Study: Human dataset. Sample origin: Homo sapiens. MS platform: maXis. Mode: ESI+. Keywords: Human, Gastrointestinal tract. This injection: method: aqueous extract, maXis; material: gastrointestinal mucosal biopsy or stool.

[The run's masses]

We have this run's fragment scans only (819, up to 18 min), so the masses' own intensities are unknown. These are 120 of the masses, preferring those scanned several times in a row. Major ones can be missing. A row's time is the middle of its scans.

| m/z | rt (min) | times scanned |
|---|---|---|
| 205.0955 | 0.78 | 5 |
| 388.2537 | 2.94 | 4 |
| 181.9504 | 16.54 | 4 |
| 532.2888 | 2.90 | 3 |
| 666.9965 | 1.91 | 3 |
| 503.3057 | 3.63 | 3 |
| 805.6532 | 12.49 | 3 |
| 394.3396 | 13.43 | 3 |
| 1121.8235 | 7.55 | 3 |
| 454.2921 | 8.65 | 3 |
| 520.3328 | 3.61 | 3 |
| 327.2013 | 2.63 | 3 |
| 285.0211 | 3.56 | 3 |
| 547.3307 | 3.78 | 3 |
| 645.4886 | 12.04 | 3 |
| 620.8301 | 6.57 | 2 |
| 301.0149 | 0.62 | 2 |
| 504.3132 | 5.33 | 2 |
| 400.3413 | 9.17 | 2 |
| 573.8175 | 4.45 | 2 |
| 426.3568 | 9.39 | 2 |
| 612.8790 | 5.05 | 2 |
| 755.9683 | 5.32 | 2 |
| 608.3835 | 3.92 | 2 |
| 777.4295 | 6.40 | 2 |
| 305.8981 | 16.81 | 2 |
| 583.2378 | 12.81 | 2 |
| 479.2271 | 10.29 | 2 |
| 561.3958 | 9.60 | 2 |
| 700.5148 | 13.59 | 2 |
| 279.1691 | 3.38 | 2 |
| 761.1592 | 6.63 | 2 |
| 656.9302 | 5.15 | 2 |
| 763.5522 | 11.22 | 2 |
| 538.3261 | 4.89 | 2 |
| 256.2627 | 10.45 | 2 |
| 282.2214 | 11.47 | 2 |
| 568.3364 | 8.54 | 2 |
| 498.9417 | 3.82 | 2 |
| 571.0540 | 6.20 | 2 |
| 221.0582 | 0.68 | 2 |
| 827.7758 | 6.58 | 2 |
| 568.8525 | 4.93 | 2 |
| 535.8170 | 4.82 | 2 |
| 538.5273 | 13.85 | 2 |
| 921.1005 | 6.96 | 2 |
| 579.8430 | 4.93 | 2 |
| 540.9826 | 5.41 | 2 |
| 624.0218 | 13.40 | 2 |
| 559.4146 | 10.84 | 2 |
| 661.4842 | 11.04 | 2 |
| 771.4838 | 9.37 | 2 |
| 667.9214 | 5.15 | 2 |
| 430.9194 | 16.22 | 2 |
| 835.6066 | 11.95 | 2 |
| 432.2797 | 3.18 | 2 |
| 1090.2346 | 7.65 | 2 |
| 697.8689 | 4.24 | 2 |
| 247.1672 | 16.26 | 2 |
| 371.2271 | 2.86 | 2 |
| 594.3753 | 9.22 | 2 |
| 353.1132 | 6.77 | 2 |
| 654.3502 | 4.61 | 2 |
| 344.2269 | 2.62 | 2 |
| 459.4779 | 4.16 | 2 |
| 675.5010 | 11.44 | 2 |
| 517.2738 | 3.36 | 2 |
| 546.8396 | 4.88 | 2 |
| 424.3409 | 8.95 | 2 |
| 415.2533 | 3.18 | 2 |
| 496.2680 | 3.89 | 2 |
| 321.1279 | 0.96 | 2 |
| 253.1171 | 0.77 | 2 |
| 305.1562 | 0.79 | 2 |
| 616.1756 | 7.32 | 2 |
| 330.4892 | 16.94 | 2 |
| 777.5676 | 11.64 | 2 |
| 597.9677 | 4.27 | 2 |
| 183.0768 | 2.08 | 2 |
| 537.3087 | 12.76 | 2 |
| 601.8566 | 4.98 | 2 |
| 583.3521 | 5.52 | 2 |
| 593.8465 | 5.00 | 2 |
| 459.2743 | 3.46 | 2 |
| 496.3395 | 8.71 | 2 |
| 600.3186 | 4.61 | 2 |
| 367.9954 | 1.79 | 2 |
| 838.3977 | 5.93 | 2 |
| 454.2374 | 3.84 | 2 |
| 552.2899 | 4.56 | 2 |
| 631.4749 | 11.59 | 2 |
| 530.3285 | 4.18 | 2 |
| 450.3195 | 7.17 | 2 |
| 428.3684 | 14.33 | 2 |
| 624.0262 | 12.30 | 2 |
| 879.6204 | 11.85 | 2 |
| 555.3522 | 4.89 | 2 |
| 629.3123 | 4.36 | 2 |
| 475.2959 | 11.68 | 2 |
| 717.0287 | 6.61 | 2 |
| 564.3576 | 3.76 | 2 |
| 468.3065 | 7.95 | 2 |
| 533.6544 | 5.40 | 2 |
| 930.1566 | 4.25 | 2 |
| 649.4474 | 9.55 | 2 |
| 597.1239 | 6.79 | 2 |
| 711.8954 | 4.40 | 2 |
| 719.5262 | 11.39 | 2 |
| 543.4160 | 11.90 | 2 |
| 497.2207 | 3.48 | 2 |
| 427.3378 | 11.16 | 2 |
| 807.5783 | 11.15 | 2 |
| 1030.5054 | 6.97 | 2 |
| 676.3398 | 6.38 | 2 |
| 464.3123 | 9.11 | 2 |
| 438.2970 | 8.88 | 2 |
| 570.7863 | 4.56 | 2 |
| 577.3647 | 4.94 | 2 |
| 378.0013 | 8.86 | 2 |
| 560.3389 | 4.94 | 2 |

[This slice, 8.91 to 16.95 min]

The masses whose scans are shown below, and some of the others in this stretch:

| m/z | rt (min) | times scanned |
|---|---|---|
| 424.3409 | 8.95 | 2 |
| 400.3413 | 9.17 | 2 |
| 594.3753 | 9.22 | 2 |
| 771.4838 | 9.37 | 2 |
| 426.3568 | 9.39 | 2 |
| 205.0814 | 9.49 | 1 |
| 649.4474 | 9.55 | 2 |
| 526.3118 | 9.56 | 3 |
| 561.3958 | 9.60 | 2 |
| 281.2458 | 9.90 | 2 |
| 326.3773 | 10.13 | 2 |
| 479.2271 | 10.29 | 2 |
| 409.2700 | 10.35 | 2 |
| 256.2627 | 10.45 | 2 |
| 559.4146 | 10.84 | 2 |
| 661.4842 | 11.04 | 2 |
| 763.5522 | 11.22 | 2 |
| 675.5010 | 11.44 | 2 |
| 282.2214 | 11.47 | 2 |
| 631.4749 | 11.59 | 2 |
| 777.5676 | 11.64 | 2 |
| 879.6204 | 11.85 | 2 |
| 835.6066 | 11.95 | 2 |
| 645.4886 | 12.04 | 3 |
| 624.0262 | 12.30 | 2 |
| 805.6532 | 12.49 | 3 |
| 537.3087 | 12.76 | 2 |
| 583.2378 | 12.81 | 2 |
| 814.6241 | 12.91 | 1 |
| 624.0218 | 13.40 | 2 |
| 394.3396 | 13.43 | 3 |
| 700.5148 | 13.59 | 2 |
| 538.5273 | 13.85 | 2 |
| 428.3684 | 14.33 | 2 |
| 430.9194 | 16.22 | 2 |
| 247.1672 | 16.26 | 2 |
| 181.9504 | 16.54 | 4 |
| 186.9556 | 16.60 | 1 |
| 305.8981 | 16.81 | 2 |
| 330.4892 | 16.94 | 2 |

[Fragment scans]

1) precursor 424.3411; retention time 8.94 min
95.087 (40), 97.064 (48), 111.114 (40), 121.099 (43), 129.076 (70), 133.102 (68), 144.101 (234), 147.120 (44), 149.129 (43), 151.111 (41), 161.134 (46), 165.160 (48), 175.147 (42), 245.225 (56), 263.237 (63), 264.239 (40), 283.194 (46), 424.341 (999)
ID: Best ion formula, uncertain: C25H46NO4+.

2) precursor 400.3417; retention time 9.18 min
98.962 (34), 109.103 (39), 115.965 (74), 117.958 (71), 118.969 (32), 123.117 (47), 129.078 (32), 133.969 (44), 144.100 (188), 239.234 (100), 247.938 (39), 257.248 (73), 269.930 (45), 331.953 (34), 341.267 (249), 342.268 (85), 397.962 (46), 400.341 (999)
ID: The ion is C23H46NO4+.

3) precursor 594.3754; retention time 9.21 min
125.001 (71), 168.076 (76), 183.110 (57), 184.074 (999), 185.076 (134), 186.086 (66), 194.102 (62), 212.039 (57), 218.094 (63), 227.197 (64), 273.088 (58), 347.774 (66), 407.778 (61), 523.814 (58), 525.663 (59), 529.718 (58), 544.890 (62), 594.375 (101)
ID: Best ion formula, uncertain: C29H57NO9P+.
Peaks: 194.102 C7H16NO5+; 218.094 C9H17NO3P+; 594.375 C29H57NO9P+ precursor

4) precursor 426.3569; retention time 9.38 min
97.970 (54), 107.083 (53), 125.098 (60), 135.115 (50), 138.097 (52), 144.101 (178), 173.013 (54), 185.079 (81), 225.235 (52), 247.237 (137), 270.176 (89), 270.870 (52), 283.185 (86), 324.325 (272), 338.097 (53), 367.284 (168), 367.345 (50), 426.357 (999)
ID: Best ion formula, uncertain: C25H48NO4+.

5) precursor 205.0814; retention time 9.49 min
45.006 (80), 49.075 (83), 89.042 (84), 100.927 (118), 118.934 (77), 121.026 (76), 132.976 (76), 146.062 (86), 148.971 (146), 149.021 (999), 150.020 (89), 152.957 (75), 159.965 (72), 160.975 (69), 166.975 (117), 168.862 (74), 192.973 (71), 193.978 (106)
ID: Best ion formula, uncertain: C10H14NaO3+. This scan alone may not settle the call.
Peaks: 121.026 C5H6NaO2+ (C5H8O lost); 149.021 C6H6NaO3+ (C4H8 lost)

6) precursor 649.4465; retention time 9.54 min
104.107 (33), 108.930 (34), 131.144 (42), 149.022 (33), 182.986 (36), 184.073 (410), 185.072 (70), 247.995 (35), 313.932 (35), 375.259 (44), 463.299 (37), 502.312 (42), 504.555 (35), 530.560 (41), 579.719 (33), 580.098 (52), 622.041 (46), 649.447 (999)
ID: By mass alone: 131.144 C8H19O+, 104.107 C5H14NO+.

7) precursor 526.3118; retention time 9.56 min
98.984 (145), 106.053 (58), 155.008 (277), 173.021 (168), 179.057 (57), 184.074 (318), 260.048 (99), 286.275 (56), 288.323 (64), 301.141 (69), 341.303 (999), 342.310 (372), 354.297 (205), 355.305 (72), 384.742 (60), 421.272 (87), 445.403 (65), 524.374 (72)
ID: Likely the lipid LPS 18:0 (C24H48NO9P, [M+H]+).
Peaks: 98.984 H4O4P+; 173.021 C3H10O6P+; 286.275 C17H36NO2+; 301.141 C11H26O7P+; 341.303 C21H41O3+; 354.297 C21H40NO3+; 421.272 C21H42O6P+

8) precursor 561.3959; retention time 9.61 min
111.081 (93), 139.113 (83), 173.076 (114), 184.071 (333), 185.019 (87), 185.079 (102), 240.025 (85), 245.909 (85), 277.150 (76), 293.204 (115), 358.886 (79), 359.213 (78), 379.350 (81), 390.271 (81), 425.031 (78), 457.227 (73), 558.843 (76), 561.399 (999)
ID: By mass alone: 139.113 C9H15O+, 111.081 C7H11O+.

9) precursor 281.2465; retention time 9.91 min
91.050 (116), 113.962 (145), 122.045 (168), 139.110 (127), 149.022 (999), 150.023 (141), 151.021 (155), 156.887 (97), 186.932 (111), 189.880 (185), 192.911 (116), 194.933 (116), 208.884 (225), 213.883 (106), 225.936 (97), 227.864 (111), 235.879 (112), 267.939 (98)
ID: Best ion formula, uncertain: C18H33O2+. This scan alone may not settle the call. Much of the strong signal is not assigned to this ion.

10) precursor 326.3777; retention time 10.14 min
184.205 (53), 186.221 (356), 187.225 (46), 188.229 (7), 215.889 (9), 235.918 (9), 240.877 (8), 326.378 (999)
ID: [M]+ of C22H48N; a weak lead is Didecyl-dimethylammonium, CCCCCCCCCC[N+](C)(C)CCCCCCCCCC or something close to it. This scan alone may not settle the call.
Peaks: 184.205 C12H26N+; 186.221 C12H28N+; 326.378 C22H48N+ precursor

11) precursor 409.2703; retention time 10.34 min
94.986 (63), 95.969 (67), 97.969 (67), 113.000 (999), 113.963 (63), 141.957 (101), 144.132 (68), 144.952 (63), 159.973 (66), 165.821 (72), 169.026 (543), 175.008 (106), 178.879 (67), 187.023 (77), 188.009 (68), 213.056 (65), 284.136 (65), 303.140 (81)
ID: Best ion formula, uncertain: C25H38NaO3+. This ion alone may not settle the call.
Peaks: 169.026 C9H6NaO2+

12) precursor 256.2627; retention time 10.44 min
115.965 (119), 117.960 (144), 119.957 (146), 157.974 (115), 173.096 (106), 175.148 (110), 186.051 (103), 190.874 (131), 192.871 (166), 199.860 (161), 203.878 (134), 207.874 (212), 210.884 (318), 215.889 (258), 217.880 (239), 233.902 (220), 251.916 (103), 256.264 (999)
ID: Best ion formula, uncertain: C16H34NO+. This scan alone may not settle the call. Much of the strong signal is not assigned to this ion.

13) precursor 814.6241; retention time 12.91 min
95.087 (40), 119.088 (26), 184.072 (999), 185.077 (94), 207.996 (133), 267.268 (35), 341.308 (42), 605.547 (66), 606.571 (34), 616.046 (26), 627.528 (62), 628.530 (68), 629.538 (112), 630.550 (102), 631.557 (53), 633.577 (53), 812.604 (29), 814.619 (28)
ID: Best ion formula, uncertain: C46H89NO8P+.
Peaks: 184.072 C5H15NO4P+; 605.547 C39H73O4+

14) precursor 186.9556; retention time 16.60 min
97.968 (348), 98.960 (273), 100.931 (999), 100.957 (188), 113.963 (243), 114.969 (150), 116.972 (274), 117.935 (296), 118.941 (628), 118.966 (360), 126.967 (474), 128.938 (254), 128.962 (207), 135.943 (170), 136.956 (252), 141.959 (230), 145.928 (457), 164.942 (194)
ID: Likely inorganic or metal-containing ion. This scan alone may not settle the call.

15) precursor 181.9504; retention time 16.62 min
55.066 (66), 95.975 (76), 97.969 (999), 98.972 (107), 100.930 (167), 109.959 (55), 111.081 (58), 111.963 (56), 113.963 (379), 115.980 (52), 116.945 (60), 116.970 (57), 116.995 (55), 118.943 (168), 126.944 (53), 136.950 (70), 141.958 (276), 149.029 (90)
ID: Likely inorganic or metal-containing ion.

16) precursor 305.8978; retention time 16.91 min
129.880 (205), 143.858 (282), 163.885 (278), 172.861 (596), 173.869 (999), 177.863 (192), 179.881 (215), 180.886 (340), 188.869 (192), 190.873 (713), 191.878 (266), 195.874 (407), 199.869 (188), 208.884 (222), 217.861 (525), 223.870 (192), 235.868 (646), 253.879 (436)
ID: Likely inorganic or metal-containing ion.

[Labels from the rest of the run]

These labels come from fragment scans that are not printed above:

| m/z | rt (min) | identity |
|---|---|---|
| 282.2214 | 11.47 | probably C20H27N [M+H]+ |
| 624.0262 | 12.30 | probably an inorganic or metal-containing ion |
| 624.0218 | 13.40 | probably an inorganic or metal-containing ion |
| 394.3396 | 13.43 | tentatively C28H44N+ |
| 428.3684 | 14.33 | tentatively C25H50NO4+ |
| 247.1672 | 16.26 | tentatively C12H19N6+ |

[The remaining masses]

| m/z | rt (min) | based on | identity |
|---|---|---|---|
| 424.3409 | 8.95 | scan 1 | tentatively C25H46NO4+ |
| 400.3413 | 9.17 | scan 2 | probably C23H46NO4+ |
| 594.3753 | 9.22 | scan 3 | tentatively C29H57NO9P+ |
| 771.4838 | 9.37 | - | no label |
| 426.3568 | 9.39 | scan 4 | tentatively C25H48NO4+ |
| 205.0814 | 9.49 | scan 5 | tentatively C10H14NaO3+ |
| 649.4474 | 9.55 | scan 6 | no label |
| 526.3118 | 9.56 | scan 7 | likely LPS 18:0, C24H48NO9P [M+H]+ |
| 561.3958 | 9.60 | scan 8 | no label |
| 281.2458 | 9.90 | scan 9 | tentatively C18H33O2+ (the spectrum may be mixed) |
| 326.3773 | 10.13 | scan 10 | tentatively Didecyl-dimethylammonium or an isomer, C22H48N [M]+, usually a lab contaminant |
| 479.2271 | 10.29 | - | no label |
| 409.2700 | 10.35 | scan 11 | tentatively C25H38NaO3+ |
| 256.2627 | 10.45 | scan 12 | tentatively C16H34NO+ (the spectrum may be mixed) |
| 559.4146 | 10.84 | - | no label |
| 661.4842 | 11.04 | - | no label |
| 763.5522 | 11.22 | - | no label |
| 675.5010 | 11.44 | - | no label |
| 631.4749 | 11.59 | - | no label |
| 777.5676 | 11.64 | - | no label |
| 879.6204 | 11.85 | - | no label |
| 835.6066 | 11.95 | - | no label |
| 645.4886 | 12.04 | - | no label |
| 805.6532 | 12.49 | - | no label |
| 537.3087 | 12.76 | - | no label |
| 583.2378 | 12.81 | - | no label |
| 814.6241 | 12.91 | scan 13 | tentatively C46H89NO8P+ |
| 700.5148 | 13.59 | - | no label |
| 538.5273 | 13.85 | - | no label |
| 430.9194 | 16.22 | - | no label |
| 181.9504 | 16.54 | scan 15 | probably an inorganic or metal-containing ion |
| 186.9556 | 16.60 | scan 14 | probably an inorganic or metal-containing ion |
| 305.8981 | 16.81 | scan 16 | probably an inorganic or metal-containing ion |
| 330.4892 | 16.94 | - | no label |